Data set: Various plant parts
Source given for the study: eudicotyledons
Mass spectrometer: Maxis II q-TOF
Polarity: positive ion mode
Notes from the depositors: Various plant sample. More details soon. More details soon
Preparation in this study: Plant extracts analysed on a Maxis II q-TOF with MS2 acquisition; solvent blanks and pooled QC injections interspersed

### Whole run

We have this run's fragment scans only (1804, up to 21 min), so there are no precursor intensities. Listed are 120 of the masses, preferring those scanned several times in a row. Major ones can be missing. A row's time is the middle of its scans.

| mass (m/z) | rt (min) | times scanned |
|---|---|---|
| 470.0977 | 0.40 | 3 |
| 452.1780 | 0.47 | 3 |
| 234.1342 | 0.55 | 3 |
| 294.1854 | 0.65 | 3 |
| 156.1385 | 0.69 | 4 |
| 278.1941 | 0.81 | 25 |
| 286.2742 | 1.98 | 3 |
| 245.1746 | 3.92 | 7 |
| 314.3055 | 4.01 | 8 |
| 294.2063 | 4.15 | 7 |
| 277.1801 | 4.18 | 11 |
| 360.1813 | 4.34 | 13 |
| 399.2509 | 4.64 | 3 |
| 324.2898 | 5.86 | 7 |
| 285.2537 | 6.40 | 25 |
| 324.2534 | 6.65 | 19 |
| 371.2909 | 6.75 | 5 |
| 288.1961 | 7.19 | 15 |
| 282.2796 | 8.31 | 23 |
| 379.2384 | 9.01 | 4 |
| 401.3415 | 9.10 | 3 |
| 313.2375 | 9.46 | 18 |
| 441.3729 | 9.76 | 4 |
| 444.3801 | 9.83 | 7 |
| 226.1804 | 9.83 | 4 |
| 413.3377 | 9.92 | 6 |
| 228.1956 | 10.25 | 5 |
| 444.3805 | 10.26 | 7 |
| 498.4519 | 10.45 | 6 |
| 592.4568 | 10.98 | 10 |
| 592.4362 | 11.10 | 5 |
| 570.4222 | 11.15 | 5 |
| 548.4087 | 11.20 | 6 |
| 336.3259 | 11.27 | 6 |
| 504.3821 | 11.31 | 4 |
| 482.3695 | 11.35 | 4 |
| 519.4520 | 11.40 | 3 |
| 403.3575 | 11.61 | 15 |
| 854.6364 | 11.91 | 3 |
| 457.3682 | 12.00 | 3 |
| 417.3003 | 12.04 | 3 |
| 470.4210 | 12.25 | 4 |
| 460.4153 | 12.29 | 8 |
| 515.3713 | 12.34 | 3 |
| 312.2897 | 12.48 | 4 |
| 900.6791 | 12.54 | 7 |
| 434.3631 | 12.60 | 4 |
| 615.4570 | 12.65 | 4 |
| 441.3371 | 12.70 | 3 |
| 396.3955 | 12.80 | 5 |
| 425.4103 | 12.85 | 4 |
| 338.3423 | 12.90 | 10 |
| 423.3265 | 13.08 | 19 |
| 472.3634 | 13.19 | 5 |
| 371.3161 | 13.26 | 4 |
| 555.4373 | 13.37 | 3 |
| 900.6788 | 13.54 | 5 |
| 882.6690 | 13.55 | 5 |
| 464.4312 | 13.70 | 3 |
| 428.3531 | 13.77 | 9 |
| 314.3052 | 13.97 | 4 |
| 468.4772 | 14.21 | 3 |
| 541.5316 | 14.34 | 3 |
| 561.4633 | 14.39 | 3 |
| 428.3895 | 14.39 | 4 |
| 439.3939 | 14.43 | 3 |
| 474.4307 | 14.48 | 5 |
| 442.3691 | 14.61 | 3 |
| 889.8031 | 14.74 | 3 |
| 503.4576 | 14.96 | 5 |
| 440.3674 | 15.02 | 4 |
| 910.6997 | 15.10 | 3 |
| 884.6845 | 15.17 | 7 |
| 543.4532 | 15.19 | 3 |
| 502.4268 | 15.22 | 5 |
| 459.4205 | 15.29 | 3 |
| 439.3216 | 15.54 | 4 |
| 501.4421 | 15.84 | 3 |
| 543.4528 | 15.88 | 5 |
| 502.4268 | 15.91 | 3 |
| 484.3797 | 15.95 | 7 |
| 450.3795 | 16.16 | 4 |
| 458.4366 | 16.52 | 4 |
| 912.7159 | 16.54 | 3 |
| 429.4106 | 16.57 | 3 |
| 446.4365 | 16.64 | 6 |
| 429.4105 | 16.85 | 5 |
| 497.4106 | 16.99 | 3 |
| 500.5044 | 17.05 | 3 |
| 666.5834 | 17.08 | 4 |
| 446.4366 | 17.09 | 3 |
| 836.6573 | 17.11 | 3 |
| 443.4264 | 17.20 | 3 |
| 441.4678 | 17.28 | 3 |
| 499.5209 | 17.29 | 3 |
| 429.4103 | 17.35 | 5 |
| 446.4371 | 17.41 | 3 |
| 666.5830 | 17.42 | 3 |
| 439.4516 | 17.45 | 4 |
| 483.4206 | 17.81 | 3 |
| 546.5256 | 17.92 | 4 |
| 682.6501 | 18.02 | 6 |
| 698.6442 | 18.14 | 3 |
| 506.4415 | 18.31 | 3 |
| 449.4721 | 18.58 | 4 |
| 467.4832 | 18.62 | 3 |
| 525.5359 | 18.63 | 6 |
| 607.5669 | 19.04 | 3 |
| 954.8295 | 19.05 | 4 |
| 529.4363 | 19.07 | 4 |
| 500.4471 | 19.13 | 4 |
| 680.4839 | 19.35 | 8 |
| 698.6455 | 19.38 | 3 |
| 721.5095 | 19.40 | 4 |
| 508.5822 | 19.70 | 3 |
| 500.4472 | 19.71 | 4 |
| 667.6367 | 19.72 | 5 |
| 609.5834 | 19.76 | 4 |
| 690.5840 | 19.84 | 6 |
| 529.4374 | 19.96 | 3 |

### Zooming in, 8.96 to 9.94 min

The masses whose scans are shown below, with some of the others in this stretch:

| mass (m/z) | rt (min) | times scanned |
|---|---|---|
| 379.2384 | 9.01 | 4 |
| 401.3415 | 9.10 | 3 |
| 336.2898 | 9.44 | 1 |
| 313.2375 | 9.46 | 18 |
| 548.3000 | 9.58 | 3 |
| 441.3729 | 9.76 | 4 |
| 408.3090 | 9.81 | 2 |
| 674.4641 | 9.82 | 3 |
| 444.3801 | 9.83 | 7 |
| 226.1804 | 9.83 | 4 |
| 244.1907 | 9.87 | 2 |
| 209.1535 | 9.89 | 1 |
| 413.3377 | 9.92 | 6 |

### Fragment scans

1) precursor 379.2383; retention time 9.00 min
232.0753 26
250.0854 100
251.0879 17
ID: [M+NH4]+ of C24H27NO2: Octocrylene, CCCCC(CC)COC(=O)C(C#N)=C(c1ccccc1)c1ccccc1, or an isomer much like it.
Peak formulas, by exact mass:
  250.0854 = C16H12NO2+
Possible structures for C24H27NO2 [M+NH4]+ (probability):
  Octocrylene, CCCCC(CC)COC(=O)C(C#N)=C(c1ccccc1)c1ccccc1, p=0.46
  something else, p=0.54

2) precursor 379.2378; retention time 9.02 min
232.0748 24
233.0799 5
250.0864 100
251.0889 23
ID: Tentative formulas, best first: C24H31N2O2+, score 0.37. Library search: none.

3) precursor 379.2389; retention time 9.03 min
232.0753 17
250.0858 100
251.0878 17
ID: Best ion formula, uncertain: C24H31N2O2+. This spectrum alone may not be enough to confirm it.
Peak formulas, by exact mass:
  250.0858 = C16H12NO2+
Possible structures for C24H27NO2 [M+NH4]+ (probability):
  Octocrylene, CCCCC(CC)COC(=O)C(C#N)=C(c1ccccc1)c1ccccc1, p=0.25
  something else, p=0.75

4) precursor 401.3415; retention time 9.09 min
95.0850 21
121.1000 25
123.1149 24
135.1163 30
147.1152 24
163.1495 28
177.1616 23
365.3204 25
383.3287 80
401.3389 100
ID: Composition C27H45O2+; not identified further.
Peak formulas, by exact mass:
  95.0850 = C7H11+
  365.3204 = C27H41+ loss of 2 H2O
  383.3287 = C27H43O+ loss of H2O
  401.3389 = C27H45O2+ (precursor)
Possible structures for C27H44O2 [M+H]+ (probability):
  alfacalcidol, C=C1C(=CC=C2CCCC3(C)C2CCC3C(C)CCCC(C)C)CC(O)CC1O, p=0.33
  25-epoxycholesterol, CC(CCC1OC1(C)C)C1CCC2C3CC=C4CC(O)CCC4(C)C3CCC12C, p=0.07
  something else, p=0.60

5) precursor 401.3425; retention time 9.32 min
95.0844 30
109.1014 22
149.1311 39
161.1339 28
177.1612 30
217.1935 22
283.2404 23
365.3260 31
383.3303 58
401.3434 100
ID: Composition C27H45O2+; not identified further.

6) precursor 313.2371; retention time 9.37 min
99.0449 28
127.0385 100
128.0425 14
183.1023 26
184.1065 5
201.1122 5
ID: C18H33O4+; most likely C18H32O4 as [M+H]+. No structure assigned. A better scan would help confirm this.
Peak formulas, by exact mass:
  99.0449 = C5H7O2+
  127.0385 = C6H7O3+
  183.1023 = C10H15O3+
  201.1122 = C10H17O4+

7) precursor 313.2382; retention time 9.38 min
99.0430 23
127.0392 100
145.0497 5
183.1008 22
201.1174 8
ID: C18H33O4+; most likely C18H32O4 as [M+H]+. No structure assigned. A better scan would help confirm this.
Peak formulas, by exact mass:
  99.0430 = C5H7O2+
  127.0392 = C6H7O3+
  145.0497 = C6H9O4+
  183.1008 = C10H15O3+

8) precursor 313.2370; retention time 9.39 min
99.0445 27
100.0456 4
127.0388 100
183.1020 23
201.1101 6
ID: C18H33O4+; most likely C18H32O4 as [M+H]+. No structure assigned. A better scan would help confirm this.
Peak formulas, by exact mass:
  99.0445 = C5H7O2+
  127.0388 = C6H7O3+
  183.1020 = C10H15O3+

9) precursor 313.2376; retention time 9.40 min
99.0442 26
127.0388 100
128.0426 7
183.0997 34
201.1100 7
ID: C18H33O4+; most likely C18H32O4 as [M+H]+. No structure assigned. A better scan would help confirm this.
Peak formulas, by exact mass:
  99.0442 = C5H7O2+
  127.0388 = C6H7O3+

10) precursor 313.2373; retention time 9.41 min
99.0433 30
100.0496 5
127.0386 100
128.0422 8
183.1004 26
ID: C18H33O4+; most likely C18H32O4 as [M+H]+. No structure assigned.
Peak formulas, by exact mass:
  99.0433 = C5H7O2+
  127.0386 = C6H7O3+
  183.1004 = C10H15O3+

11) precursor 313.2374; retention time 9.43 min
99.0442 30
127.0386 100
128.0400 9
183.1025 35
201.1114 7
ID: C18H33O4+; most likely C18H32O4 as [M+H]+. No structure assigned.
Peak formulas, by exact mass:
  99.0442 = C5H7O2+
  127.0386 = C6H7O3+
  201.1114 = C10H17O4+

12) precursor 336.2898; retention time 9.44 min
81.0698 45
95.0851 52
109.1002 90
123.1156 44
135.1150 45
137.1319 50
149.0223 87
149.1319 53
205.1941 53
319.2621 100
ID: Composition C21H38NO2+; not identified further.
Peak formulas, by exact mass:
  81.0698 = C6H9+
  95.0851 = C7H11+
  109.1002 = C8H13+
  205.1941 = C15H25+
  319.2621 = C21H35O2+ loss of NH3

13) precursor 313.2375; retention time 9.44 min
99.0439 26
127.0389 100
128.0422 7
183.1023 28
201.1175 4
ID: C18H33O4+; most likely C18H32O4 as [M+H]+. No structure assigned.
Peak formulas, by exact mass:
  99.0439 = C5H7O2+
  127.0389 = C6H7O3+
  183.1023 = C10H15O3+

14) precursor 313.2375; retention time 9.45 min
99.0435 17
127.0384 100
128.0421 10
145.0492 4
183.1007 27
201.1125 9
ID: C18H33O4+; most likely C18H32O4 as [M+H]+. No structure assigned.
Peak formulas, by exact mass:
  99.0435 = C5H7O2+
  127.0384 = C6H7O3+
  145.0492 = C6H9O4+
  183.1007 = C10H15O3+
  201.1125 = C10H17O4+

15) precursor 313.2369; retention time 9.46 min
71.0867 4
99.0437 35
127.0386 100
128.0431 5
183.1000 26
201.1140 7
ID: C18H33O4+; most likely C18H32O4 as [M+H]+. No structure assigned. A better scan would help confirm this.
Peak formulas, by exact mass:
  99.0437 = C5H7O2+
  127.0386 = C6H7O3+

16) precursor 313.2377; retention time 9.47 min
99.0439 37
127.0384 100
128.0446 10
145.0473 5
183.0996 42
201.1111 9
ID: C18H33O4+; most likely C18H32O4 as [M+H]+. No structure assigned. A better scan would help confirm this.
Peak formulas, by exact mass:
  99.0439 = C5H7O2+
  127.0384 = C6H7O3+
  201.1111 = C10H17O4+

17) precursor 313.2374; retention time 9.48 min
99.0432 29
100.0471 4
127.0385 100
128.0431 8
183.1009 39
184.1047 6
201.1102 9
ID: C18H33O4+; most likely C18H32O4 as [M+H]+. No structure assigned. Class: Fatty Acyls.
Peak formulas, by exact mass:
  99.0432 = C5H7O2+
  127.0385 = C6H7O3+
  183.1009 = C10H15O3+

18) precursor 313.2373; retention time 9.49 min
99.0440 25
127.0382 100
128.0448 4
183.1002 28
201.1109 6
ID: C18H33O4+; most likely C18H32O4 as [M+H]+. No structure assigned.
Peak formulas, by exact mass:
  99.0440 = C5H7O2+
  127.0382 = C6H7O3+
  201.1109 = C10H17O4+

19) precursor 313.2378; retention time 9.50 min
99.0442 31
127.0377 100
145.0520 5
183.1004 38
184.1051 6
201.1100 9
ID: Composition C18H33O4+; not identified further. A better scan would help confirm this.

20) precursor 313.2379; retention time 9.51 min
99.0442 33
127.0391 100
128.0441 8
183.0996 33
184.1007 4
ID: C18H33O4+; most likely C18H32O4 as [M+H]+. No structure assigned. A better scan would help confirm this.
Peak formulas, by exact mass:
  99.0442 = C5H7O2+
  127.0391 = C6H7O3+

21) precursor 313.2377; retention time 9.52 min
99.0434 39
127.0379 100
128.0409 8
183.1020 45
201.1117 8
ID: C18H33O4+; most likely C18H32O4 as [M+H]+. No structure assigned. Class: Fatty Acyls.
Peak formulas, by exact mass:
  99.0434 = C5H7O2+
  127.0379 = C6H7O3+
  183.1020 = C10H15O3+
  201.1117 = C10H17O4+

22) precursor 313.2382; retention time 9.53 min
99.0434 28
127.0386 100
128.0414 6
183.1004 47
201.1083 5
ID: C18H33O4+; most likely C18H32O4 as [M+H]+. No structure assigned.
Peak formulas, by exact mass:
  99.0434 = C5H7O2+
  127.0386 = C6H7O3+
  183.1004 = C10H15O3+

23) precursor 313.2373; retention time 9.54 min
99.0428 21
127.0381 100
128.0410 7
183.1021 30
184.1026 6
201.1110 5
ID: C18H33O4+; most likely C18H32O4 as [M+H]+. No structure assigned. A better scan would help confirm this.
Peak formulas, by exact mass:
  127.0381 = C6H7O3+
  183.1021 = C10H15O3+
  201.1110 = C10H17O4+

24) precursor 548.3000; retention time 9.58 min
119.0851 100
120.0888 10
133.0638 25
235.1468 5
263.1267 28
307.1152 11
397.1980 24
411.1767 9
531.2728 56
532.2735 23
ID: C33H42NO6+; most likely C33H38O6 as [M+NH4]+. No structure assigned.
Peak formulas, by exact mass:
  119.0851 = C9H11+
  133.0638 = C9H9O+
  235.1468 = C18H19+
  263.1267 = C15H19O4+
  531.2728 = C33H39O6+ loss of NH3

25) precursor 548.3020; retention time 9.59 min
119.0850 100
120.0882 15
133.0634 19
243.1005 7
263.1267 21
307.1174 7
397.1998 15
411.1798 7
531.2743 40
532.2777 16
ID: C33H42NO6+; most likely C33H38O6 as [M+NH4]+. No structure assigned.
Peak formulas, by exact mass:
  119.0850 = C9H11+
  243.1005 = C15H15O3+
  263.1267 = C15H19O4+
  307.1174 = C16H19O6+
  397.1998 = C24H29O5+
  411.1798 = C24H27O6+
  531.2743 = C33H39O6+ loss of NH3

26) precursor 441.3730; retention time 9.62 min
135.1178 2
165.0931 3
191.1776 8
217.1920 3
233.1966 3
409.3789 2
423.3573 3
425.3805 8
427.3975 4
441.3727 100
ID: Composition C30H49O2+; not identified further.

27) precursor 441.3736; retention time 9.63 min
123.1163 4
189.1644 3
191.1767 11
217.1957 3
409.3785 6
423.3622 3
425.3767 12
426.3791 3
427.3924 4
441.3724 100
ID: Composition C30H49O2+; not identified further.

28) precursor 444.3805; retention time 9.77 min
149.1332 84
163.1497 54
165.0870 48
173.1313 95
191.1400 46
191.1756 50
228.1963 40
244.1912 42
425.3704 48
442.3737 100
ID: No formula scored well. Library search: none.

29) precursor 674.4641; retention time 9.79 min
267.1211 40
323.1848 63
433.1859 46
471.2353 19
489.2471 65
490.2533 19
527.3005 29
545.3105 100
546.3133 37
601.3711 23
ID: [M+NH4]+ of C39H60O8; a weak lead is CC(C)(C)c1cc(CCC(=O)OCC(CO)(CO)COC(=O)CCc2cc(C(C)(C)C)c(O)c(C(C)(C)C)c2)cc(C(C)(C)C)c1O or something close to it. Class: Benzene and substituted derivatives.
Peak formulas, by exact mass:
  267.1211 = C14H19O5+
  323.1848 = C18H27O5+
  433.1859 = C23H29O8+
  489.2471 = C27H37O8+
  545.3105 = C31H45O8+
  601.3711 = C35H53O8+ loss of C4H11N
Possible structures for C39H60O8 [M+NH4]+ (probability):
  CC(C)(C)c1cc(CCC(=O)OCC(CO)(CO)COC(=O)CCc2cc(C(C)(C)C)c(O)c(C(C)(C)C)c2)cc(C(C)(C)C)c1O, p=0.43
  something else, p=0.57

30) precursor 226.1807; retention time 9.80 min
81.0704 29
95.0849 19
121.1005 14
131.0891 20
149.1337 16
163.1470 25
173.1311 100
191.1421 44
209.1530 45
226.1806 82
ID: Composition C13H24NO2+; not identified further.
Peak formulas, by exact mass:
  81.0704 = C6H9+
  95.0849 = C7H11+
  191.1421 = C13H19O+ loss of H2O + NH3
  209.1530 = C13H21O2+ loss of NH3
  226.1806 = C13H24NO2+ (precursor)

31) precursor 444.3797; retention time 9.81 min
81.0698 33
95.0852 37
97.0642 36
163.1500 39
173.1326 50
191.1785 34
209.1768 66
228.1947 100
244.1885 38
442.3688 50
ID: Fragments with one fitting formula: 173.1326 C13H17+, 95.0852 C7H11+, 81.0698 C6H9+. No formula scored well. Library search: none.

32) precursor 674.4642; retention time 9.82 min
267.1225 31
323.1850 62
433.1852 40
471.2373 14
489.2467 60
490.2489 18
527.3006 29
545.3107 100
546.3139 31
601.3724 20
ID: [M+NH4]+ of C39H60O8; a weak lead is CC(C)(C)c1cc(CCC(=O)OCC(CO)(CO)COC(=O)CCc2cc(C(C)(C)C)c(O)c(C(C)(C)C)c2)cc(C(C)(C)C)c1O or something close to it. Class: Benzene and substituted derivatives.
Peak formulas, by exact mass:
  267.1225 = C14H19O5+
  323.1850 = C18H27O5+
  433.1852 = C23H29O8+
  489.2467 = C27H37O8+
  545.3107 = C31H45O8+
  601.3724 = C35H53O8+ loss of C4H11N
Possible structures for C39H60O8 [M+NH4]+ (probability):
  CC(C)(C)c1cc(CCC(=O)OCC(CO)(CO)COC(=O)CCc2cc(C(C)(C)C)c(O)c(C(C)(C)C)c2)cc(C(C)(C)C)c1O, p=0.43
  something else, p=0.57

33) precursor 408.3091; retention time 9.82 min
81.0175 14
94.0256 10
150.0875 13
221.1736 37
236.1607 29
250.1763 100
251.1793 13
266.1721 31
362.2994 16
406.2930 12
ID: Best ion formula, uncertain: C22H43NNaO4+. Another ion of the same compound would help confirm this.
Peak formulas, by exact mass:
  94.0256 = C3H5NNaO+
  221.1736 = C11H25O4+
  236.1607 = C12H23NNaO2+
  250.1763 = C13H25NNaO2+
  266.1721 = C13H25NNaO3+

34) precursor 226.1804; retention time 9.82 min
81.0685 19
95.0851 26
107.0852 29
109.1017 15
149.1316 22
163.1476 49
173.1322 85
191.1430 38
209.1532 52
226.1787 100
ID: Composition C13H24NO2+; not identified further.
Peak formulas, by exact mass:
  95.0851 = C7H11+
  107.0852 = C8H11+
  109.1017 = C8H13+
  173.1322 = C13H17+ loss of 2 H2O + NH3
  191.1430 = C13H19O+ loss of H2O + NH3
  209.1532 = C13H21O2+ loss of NH3
  226.1787 = C13H24NO2+ (precursor)

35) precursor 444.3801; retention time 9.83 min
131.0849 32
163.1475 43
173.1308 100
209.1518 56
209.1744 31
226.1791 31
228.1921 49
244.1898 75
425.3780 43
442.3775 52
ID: Fragments with one fitting formula: 131.0849 C10H11+. No formula scored well. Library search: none.

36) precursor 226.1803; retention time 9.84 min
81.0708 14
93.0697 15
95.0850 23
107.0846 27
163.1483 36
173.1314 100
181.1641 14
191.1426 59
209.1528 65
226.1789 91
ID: Composition C13H24NO2+; not identified further.
Peak formulas, by exact mass:
  93.0697 = C7H9+
  95.0850 = C7H11+
  107.0846 = C8H11+
  173.1314 = C13H17+ loss of 2 H2O + NH3
  191.1426 = C13H19O+ loss of H2O + NH3
  209.1528 = C13H21O2+ loss of NH3
  226.1789 = C13H24NO2+ (precursor)

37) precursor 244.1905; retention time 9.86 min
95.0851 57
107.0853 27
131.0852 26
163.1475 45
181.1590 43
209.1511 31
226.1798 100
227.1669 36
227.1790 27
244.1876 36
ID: C13H26NO3+; most likely C13H25NO3 as [M+H]+. No structure assigned.
Peak formulas, by exact mass:
  95.0851 = C7H11+
  107.0853 = C8H11+
  131.0852 = C10H11+
  181.1590 = C12H21O+ loss of CH5NO2
  226.1798 = C13H24NO2+ loss of H2O
  244.1876 = C13H26NO3+ (precursor)
Possible structures for C13H25NO3 [M+H]+ (probability):
  N-Undecanoylglycine, CCCCCCCCCCC(=O)NCC(=O)O, p=0.42
  something else, p=0.58

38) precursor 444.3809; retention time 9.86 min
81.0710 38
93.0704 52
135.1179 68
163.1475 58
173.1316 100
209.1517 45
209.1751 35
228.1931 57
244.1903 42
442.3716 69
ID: Best ion formula, uncertain: C29H50NO2+. A better scan would help confirm this.

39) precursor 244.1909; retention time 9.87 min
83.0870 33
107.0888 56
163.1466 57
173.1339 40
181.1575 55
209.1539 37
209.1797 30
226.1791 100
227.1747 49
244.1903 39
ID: C13H26NO3+; most likely C13H25NO3 as [M+H]+. No structure assigned.

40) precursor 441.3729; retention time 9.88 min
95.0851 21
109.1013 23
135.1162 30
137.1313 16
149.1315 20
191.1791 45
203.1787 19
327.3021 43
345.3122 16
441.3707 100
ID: Composition C30H49O2+; not identified further. A better scan would help confirm this.

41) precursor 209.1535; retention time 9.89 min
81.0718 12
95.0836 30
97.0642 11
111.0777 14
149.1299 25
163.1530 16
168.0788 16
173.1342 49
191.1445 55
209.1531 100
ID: Composition C13H21O2+; not identified further.

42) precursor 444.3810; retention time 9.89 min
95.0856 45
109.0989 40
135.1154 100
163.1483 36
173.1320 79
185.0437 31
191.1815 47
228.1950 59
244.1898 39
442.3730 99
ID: Best ion formula, uncertain: C29H50NO2+. A better scan would help confirm this.

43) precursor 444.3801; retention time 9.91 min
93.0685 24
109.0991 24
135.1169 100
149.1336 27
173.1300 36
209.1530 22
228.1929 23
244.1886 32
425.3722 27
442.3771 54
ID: No formula scored well. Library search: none.

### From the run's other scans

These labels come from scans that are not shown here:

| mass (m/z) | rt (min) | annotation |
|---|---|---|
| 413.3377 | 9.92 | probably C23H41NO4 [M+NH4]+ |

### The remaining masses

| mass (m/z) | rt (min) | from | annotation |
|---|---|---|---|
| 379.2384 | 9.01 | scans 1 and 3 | Octocrylene or an isomer, C24H27NO2 [M+NH4]+, usually a lab contaminant |
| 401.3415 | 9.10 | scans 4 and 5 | C27H45O2+ |
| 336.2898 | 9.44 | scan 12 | C21H38NO2+ |
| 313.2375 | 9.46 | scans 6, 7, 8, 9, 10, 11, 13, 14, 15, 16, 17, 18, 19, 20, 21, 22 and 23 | probably C18H32O4 [M+H]+ |
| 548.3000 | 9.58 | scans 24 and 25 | probably C33H38O6 [M+NH4]+ |
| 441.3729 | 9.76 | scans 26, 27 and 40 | probably C30H49O2+ |
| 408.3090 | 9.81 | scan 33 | tentatively C22H43NNaO4+ |
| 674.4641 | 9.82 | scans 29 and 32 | tentatively CC(C)(C)c1cc(CCC(=O)OCC(CO)(CO)COC(=O)CCc2cc(C(C)(C)C)c(O)c(C(C)(C)C)c2)cc(C(C)(C)C)c1O or an isomer, C39H60O8 [M+NH4]+, usually a lab contaminant |
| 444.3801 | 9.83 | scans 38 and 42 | tentatively C29H50NO2+ |
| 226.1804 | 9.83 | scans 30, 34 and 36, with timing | probably [M+H-H2O]+ of the molecule that gives 244.1907 (C13H25NO3) |
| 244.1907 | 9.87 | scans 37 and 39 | probably C13H25NO3 [M+H]+ |
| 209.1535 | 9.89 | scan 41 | probably C13H21O2+ |

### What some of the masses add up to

- At 9.87 min, 2 masses probably come from one molecule, C13H25NO3: 244.1907 [M+H]+ and 226.1804 [M+H-H2O]+.